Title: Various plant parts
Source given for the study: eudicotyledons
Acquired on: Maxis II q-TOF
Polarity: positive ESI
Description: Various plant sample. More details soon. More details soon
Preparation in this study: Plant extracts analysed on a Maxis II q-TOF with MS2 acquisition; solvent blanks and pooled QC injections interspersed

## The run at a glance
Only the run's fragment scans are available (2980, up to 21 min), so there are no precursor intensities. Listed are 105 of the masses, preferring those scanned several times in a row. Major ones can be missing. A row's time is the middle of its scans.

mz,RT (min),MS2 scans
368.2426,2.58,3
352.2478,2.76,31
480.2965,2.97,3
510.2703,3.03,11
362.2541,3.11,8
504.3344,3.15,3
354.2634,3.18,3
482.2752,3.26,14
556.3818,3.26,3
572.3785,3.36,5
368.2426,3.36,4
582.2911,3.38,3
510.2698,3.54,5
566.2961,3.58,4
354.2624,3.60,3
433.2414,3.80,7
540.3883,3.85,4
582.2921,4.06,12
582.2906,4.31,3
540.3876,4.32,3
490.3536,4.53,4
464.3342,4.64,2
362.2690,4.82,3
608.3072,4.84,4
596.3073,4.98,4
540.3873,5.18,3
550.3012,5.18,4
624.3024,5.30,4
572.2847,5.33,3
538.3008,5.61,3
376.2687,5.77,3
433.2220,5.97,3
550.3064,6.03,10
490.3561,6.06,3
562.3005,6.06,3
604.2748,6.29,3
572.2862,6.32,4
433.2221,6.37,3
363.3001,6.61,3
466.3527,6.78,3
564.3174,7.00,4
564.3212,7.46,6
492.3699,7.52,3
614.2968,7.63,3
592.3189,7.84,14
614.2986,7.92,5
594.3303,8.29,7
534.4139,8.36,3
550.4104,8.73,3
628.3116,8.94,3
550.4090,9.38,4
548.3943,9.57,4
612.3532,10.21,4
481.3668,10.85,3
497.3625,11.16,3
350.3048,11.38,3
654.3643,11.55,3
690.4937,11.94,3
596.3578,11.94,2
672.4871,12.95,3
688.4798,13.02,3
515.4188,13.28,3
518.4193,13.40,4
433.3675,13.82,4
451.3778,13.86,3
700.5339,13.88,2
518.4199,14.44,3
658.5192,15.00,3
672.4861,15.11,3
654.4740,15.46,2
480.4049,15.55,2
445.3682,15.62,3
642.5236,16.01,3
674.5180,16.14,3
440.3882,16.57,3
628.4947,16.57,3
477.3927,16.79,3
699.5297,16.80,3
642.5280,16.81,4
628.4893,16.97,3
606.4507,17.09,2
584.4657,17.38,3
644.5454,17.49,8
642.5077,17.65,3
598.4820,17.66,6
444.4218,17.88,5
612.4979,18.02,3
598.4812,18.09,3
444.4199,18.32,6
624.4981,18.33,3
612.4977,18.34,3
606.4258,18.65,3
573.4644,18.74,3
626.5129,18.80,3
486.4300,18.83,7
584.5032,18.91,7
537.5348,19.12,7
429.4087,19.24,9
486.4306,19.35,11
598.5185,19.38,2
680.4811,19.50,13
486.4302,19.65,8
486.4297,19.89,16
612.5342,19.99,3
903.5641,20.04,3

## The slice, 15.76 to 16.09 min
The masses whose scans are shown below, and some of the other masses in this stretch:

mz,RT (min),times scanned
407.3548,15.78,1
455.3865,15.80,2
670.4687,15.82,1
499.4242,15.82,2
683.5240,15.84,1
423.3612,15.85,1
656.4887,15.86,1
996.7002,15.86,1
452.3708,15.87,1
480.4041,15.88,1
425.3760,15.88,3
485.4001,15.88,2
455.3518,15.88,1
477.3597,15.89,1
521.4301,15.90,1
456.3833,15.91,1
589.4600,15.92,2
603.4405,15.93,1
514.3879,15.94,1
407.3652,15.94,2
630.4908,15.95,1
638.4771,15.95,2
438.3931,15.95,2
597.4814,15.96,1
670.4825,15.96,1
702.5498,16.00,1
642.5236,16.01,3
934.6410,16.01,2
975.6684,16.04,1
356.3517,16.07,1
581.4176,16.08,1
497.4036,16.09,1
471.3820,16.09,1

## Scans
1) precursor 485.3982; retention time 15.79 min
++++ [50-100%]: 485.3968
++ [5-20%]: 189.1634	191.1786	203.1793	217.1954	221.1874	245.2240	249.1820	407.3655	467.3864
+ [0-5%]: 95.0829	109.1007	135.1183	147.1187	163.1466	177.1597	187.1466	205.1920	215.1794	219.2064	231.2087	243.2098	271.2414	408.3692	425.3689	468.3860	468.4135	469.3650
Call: Level 3: related to the [M+H-H2O]+ ion of Protopanaxadiol, CC(C)=CCCC(C)(O)C1CCC2(C)C1C(O)CC1C3(C)CCC(O)C(C)(C)C3CCC12C, with +C2H2O (+42.0106 Da). (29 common, 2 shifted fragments) That gives C32H53O3+. Treat the relationship as a lead only.
Peak assignments:
- 109.1007: C8H13+
- 187.1466: C14H19+
- 215.1794: C16H23+
- 217.1954: C16H25+
- 221.1874: C15H25O+
- 231.2087: C17H27+
- 243.2098: C18H27+
- 245.2240: C18H29+
- 249.1820: C16H25O2+
- 271.2414: C20H31+
- 407.3655: C30H47+ (loss of C2H6O3)
- 467.3864: C32H51O2+ (loss of H2O)
- 485.3968: precursor

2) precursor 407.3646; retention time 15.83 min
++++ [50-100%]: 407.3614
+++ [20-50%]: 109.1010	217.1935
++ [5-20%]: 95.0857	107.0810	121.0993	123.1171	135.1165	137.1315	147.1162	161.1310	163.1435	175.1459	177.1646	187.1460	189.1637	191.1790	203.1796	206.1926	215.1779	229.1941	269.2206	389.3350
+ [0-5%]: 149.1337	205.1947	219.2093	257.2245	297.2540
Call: The ion is C30H47+. Estimated probability 0.96.
Peak assignments:
- 95.0857: C7H11+
- 109.1010: C8H13+
- 137.1315: C10H17+
- 147.1162: C11H15+
- 175.1459: C13H19+
- 177.1646: C13H21+
- 187.1460: C14H19+
- 205.1947: C15H25+
- 215.1779: C16H23+
- 217.1935: C16H25+
- 219.2093: C16H27+
- 229.1941: C17H25+
- 257.2245: C19H29+
- 297.2540: C22H33+
Candidates for C30H50O2 [M+H-2H2O]+, with the chance of each:
- Betulin, C=C(C)C1CCC2(CO)CCC3(C)C(CCC4C5(C)CCC(O)C(C)(C)C5CCC43C)C12 13%
- not listed 87%

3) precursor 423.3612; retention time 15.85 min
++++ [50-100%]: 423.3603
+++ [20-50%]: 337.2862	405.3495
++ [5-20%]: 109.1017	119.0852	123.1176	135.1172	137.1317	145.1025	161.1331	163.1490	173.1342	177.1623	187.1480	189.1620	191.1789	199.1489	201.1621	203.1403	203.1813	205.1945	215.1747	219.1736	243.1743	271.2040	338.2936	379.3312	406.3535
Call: The ion is C30H47O+. Estimated probability 0.99.
Peak assignments:
- 109.1017: C8H13+
- 119.0852: C9H11+
- 137.1317: C10H17+
- 145.1025: C11H13+
- 177.1623: C13H21+
- 187.1480: C14H19+
- 199.1489: C15H19+
- 201.1621: C15H21+
- 203.1403: C14H19O+
- 205.1945: C15H25+
- 219.1736: C15H23O+
- 243.1743: C17H23O+
- 271.2040: C19H27O+
- 337.2862: C25H37+ (loss of C5H10O)
- 379.3312: C28H43+ (loss of C2H4O)
- 405.3495: C30H45+ (loss of H2O)
- 423.3603: precursor

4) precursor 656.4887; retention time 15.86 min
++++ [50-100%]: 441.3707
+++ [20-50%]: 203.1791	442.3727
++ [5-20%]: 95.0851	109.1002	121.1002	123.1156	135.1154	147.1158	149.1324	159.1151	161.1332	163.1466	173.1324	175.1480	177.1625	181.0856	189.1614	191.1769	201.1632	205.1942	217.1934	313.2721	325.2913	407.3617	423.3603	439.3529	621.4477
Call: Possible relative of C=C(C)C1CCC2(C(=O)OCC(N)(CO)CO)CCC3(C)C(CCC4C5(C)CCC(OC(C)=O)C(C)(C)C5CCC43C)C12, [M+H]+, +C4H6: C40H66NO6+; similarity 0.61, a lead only. Candidate ion formulas, none certain: C40H66NO6+, score 0.52. If C40H66NO6+: fragment formulas: 621.4477 C40H61O5+, 441.3707 C30H49O2+, 439.3529 C30H47O2+, 423.3603 C30H47O+, 407.3617 C30H47+, 325.2913 C24H37+, 313.2721 C19H37O3+, 217.1934 C16H25+, 205.1942 C15H25+, 201.1632 C15H21+, 181.0856 C10H13O3+, 177.1625 C13H21+, 175.1480 C13H19+, 173.1324 C13H17+, 159.1151 C12H15+, 147.1158 C11H15+, 109.1002 C8H13+, 95.0851 C7H11+.

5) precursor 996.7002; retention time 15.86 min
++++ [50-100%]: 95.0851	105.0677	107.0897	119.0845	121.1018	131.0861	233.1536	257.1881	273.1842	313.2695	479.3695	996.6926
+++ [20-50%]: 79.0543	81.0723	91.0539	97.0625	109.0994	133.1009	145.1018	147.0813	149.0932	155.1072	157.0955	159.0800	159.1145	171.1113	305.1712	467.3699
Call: No confident match or formula.

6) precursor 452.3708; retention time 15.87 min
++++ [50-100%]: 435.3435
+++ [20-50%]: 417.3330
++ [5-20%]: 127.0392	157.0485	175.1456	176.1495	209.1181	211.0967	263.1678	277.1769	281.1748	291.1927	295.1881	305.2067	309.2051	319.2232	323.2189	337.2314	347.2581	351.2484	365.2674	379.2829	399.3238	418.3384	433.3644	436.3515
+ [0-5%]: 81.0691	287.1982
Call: Candidate ion formulas, none certain: C27H50NO4+, score 0.79. If right, neutral C27H46O4, [M+NH4]+. If C27H50NO4+: fragment formulas: 435.3435 C27H47O4+, 417.3330 C27H45O3+, 399.3238 C27H43O2+, 379.2829 C23H39O4+, 365.2674 C22H37O4+, 351.2484 C21H35O4+, 323.2189 C19H31O4+, 309.2051 C18H29O4+, 295.1881 C17H27O4+, 281.1748 C16H25O4+, 211.0967 C11H15O4+, 209.1181 C12H17O3+, 157.0485 C7H9O4+, 127.0392 C6H7O3+, 81.0691 C6H9+. Mass differences fit NH3 to 435.3435, H2O + NH3 to 417.3330.

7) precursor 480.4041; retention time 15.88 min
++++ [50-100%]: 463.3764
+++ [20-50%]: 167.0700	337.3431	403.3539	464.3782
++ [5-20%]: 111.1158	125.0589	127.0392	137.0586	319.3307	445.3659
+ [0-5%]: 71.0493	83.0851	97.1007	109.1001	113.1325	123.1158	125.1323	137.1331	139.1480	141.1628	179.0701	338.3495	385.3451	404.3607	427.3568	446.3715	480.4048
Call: The ion is C29H54NO4+. Estimated probability 0.99.
Peak assignments:
- 97.1007: C7H13+
- 111.1158: C8H15+
- 125.0589: C7H9O2+
- 125.1323: C9H17+
- 127.0392: C6H7O3+
- 137.0586: C8H9O2+
- 167.0700: C9H11O3+
- 337.3431: C23H45O+
- 385.3451: C27H45O+
- 403.3539: C27H47O2+ (loss of C2H7NO2)
- 445.3659: C29H49O3+ (loss of H2O + NH3)
- 463.3764: C29H51O4+ (loss of NH3)
- 480.4048: precursor

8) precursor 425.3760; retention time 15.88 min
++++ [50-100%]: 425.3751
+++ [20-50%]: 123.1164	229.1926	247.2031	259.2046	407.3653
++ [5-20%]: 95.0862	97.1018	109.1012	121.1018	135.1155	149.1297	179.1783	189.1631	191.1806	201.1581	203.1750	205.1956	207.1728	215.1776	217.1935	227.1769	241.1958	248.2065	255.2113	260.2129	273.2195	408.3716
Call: The ion is C30H49O+. Estimated probability 1.00.
Peak assignments:
- 95.0862: C7H11+
- 97.1018: C7H13+
- 109.1012: C8H13+
- 179.1783: C13H23+
- 205.1956: C15H25+
- 207.1728: C14H23O+
- 215.1776: C16H23+
- 217.1935: C16H25+
- 227.1769: C17H23+
- 229.1926: C17H25+
- 241.1958: C18H25+
- 247.2031: C17H27O+
- 255.2113: C19H27+
- 259.2046: C18H27O+
- 273.2195: C19H29O+
- 407.3653: C30H47+ (loss of H2O)
- 425.3751: precursor

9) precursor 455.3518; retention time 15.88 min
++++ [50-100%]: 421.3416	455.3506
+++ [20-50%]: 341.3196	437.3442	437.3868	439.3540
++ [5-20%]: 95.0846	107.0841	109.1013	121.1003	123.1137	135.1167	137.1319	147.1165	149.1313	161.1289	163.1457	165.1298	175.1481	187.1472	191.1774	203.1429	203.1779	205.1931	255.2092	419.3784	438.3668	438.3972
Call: The ion is C30H47O3+. Estimated probability 1.00.
Peak assignments:
- 95.0846: C7H11+
- 107.0841: C8H11+
- 109.1013: C8H13+
- 137.1319: C10H17+
- 147.1165: C11H15+
- 175.1481: C13H19+
- 187.1472: C14H19+
- 203.1429: C14H19O+
- 205.1931: C15H25+
- 255.2092: C19H27+
- 341.3196: C25H41+
- 437.3442: C30H45O2+ (loss of H2O)
- 455.3506: precursor

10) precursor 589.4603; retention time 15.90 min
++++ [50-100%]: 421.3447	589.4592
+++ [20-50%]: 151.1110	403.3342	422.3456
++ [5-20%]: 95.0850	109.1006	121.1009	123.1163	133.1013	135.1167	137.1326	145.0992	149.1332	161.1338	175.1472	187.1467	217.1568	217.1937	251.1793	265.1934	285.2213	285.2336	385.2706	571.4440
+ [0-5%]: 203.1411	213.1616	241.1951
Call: The ion is C40H61O3+. Estimated probability 0.96.
Peak assignments:
- 95.0850: C7H11+
- 109.1006: C8H13+
- 133.1013: C10H13+
- 137.1326: C10H17+
- 145.0992: C11H13+
- 151.1110: C10H15O+
- 175.1472: C13H19+
- 187.1467: C14H19+
- 203.1411: C14H19O+
- 213.1616: C16H21+
- 217.1568: C15H21O+
- 217.1937: C16H25+
- 241.1951: C18H25+
- 251.1793: C19H23+
- 265.1934: C20H25+
- 285.2213: C20H29O+
- 385.2706: C25H37O3+
- 403.3342: C30H43+
- 421.3447: C30H45O+
- 571.4440: C40H59O2+ (loss of H2O)
- 589.4592: precursor

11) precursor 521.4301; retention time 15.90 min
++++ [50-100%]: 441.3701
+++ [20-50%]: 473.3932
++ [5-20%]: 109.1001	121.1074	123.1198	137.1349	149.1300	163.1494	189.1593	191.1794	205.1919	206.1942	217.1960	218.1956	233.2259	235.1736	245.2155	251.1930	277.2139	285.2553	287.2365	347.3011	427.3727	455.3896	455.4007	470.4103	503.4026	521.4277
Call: The ion is C31H57N2O4+. This ion alone may not settle the call. Estimated probability 0.94.
Peak assignments:
- 109.1001: C8H13+
- 205.1919: C10H25N2O2+
- 217.1960: C16H25+
- 233.2259: C17H29+
- 251.1930: C11H27N2O4+
- 287.2365: C20H31O+
- 427.3727: C26H51O4+ (loss of C5H6N2)
- 455.4007: C30H51N2O+
- 521.4277: precursor

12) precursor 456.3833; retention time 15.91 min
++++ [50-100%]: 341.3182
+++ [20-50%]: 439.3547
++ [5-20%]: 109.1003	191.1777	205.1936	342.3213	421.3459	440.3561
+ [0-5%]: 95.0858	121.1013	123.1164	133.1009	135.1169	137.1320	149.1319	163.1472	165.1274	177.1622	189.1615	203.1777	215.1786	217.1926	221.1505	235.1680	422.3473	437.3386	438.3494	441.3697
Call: Best ion formula, uncertain: C30H50NO2+. Estimated probability 0.78.
Peak assignments:
- 109.1003: C8H13+
- 137.1320: C10H17+
- 205.1936: C15H25+
- 341.3182: C25H41+
- 421.3459: C30H45O+ (loss of H2O + NH3)
- 439.3547: C30H47O2+ (loss of NH3)

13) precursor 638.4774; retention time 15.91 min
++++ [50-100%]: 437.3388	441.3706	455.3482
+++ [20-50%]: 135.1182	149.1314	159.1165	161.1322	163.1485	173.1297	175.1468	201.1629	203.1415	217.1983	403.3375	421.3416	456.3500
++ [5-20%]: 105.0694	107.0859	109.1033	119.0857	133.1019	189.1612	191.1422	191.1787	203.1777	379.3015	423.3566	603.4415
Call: Best ion formula, uncertain: C40H64NO5+. Estimated probability 0.54.
Peak assignments:
- 105.0694: C8H9+
- 107.0859: C8H11+
- 119.0857: C9H11+
- 133.1019: C10H13+
- 159.1165: C12H15+
- 175.1468: C13H19+
- 191.1422: C13H19O+
- 201.1629: C15H21+
- 203.1415: C14H19O+
- 379.3015: C27H39O+
- 421.3416: C30H45O+
- 423.3566: C30H47O+
- 437.3388: C30H45O2+
- 441.3706: C30H49O2+
- 455.3482: C30H47O3+
- 603.4415: C40H59O4+ (loss of H2O + NH3)

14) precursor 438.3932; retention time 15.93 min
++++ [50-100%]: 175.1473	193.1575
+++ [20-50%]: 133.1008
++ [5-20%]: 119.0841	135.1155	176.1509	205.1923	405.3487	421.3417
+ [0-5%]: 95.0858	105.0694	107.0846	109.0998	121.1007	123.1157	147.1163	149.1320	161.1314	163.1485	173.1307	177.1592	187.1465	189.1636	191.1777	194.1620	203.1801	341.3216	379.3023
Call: C27H52NO3+; most likely C27H48O3 as [M+NH4]+. No structure assigned. Estimated probability 0.88.
Peak assignments:
- 119.0841: C9H11+
- 133.1008: C10H13+
- 175.1473: C13H19+
- 193.1575: C13H21O+
- 205.1923: C15H25+

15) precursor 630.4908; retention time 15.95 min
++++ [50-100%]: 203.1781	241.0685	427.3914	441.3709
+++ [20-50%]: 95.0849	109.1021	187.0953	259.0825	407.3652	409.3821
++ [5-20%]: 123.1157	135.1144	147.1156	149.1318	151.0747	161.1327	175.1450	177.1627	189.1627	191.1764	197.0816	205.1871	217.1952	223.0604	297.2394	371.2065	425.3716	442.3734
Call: C35H68NO8+; most likely C35H64O8 as [M+NH4]+. No structure assigned. A better scan would help confirm this. Estimated probability 0.80.
Peak assignments:
- 95.0849: C7H11+
- 109.1021: C8H13+
- 147.1156: C11H15+
- 151.0747: C9H11O2+
- 177.1627: C13H21+
- 187.0953: C9H15O4+
- 197.0816: C10H13O4+
- 217.1952: C16H25+
- 223.0604: C11H11O5+
- 241.0685: C11H13O6+
- 259.0825: C11H15O7+
- 297.2394: C18H33O3+

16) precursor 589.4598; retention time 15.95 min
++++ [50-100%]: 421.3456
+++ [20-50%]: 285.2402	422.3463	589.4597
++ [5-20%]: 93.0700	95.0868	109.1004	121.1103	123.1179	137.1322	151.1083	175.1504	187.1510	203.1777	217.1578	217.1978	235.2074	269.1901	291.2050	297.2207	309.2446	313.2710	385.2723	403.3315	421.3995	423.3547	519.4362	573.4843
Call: Candidate ion formulas, none certain: C35H61N2O5+, score 0.10. Small ions: 95.0868 C7H11+.

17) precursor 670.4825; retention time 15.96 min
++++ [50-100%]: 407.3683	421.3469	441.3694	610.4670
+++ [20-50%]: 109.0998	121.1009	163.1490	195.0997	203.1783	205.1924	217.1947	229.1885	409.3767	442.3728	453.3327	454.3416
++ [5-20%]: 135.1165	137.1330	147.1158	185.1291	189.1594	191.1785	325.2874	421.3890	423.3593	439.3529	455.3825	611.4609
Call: Small ions: 137.1330 C10H17+.

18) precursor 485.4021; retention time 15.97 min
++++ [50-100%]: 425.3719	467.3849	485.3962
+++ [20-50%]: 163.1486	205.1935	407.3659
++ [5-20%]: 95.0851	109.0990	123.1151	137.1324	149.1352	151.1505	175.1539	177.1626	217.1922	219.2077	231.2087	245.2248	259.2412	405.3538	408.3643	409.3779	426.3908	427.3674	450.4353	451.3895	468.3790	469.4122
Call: Best ion formula, uncertain: C32H53O3+. Estimated probability 0.89.
Peak assignments:
- 95.0851: C7H11+
- 137.1324: C10H17+
- 177.1626: C13H21+
- 205.1935: C15H25+
- 217.1922: C16H25+
- 219.2077: C16H27+
- 231.2087: C17H27+
- 245.2248: C18H29+
- 259.2412: C19H31+
- 405.3538: C30H45+
- 407.3659: C30H47+ (loss of C2H6O3)
- 409.3779: C30H49+ (loss of C2H4O3)
- 425.3719: C30H49O+ (loss of C2H4O2)
- 467.3849: C32H51O2+ (loss of H2O)
- 485.3962: precursor

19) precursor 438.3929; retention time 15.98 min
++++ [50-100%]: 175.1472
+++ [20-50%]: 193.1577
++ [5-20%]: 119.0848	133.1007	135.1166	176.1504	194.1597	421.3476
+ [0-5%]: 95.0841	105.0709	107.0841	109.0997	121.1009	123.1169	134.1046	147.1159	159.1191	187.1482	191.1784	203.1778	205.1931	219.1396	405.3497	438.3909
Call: C27H52NO3+; most likely C27H48O3 as [M+NH4]+. No structure assigned. Estimated probability 0.89.
Peak assignments:
- 119.0848: C9H11+
- 133.1007: C10H13+
- 175.1472: C13H19+
- 193.1577: C13H21O+
- 438.3909: precursor

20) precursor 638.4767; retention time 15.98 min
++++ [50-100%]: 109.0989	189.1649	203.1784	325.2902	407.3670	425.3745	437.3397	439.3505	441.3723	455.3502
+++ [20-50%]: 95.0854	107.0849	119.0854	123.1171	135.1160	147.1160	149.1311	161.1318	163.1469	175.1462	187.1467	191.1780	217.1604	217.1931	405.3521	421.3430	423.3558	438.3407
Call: Best ion formula, uncertain: C40H64NO5+. Estimated probability 0.54.
Peak assignments:
- 95.0854: C7H11+
- 107.0849: C8H11+
- 119.0854: C9H11+
- 147.1160: C11H15+
- 175.1462: C13H19+
- 187.1467: C14H19+
- 217.1604: C15H21O+
- 217.1931: C16H25+
- 325.2902: C24H37+
- 407.3670: C30H47+
- 421.3430: C30H45O+
- 425.3745: C30H49O+
- 437.3397: C30H45O2+
- 441.3723: C30H49O2+
- 455.3502: C30H47O3+

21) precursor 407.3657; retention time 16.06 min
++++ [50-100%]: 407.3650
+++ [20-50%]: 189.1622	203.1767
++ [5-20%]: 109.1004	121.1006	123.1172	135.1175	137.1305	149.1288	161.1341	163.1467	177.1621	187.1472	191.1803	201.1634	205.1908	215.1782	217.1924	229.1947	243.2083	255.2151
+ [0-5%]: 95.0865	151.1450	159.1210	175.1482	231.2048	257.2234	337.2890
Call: The ion is C30H47+. Estimated probability 0.96.
Peak assignments:
- 95.0865: C7H11+
- 109.1004: C8H13+
- 137.1305: C10H17+
- 175.1482: C13H19+
- 177.1621: C13H21+
- 187.1472: C14H19+
- 201.1634: C15H21+
- 215.1782: C16H23+
- 217.1924: C16H25+
- 229.1947: C17H25+
- 243.2083: C18H27+
- 257.2234: C19H29+
- 337.2890: C25H37+ (loss of C5H10)
- 407.3650: precursor
Candidates for C30H50O2 [M+H-2H2O]+, with the chance of each:
- Betulin, C=C(C)C1CCC2(CO)CCC3(C)C(CCC4C5(C)CCC(O)C(C)(C)C5CCC43C)C12 13%
- not listed 87%

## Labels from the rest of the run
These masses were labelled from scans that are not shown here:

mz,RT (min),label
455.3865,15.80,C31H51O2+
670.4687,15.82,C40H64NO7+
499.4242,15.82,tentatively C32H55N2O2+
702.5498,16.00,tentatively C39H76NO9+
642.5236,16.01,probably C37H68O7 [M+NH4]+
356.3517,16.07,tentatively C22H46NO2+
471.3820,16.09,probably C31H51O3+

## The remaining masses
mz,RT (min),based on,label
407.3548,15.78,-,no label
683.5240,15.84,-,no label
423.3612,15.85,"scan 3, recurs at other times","C30H47O+ (perhaps background, or a peak's tail)"
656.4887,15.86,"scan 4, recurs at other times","no label (perhaps background, or a peak's tail)"
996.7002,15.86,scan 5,no label
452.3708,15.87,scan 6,no label
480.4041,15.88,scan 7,C29H54NO4+
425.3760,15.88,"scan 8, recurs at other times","C30H49O+ (perhaps background, or a peak's tail)"
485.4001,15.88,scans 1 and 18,C32H53O3+
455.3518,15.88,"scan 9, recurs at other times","C30H47O3+ (perhaps background, or a peak's tail)"
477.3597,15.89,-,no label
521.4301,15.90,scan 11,probably C31H57N2O4+
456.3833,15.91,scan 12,tentatively C30H50NO2+
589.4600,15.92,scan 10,C40H61O3+
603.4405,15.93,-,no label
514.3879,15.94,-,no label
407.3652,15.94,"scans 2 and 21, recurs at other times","C30H47+ (perhaps background, or a peak's tail)"
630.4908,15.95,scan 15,probably C35H64O8 [M+NH4]+
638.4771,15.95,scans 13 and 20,tentatively C40H64NO5+
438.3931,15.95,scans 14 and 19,probably C27H48O3 [M+NH4]+
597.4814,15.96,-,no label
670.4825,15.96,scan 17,no label
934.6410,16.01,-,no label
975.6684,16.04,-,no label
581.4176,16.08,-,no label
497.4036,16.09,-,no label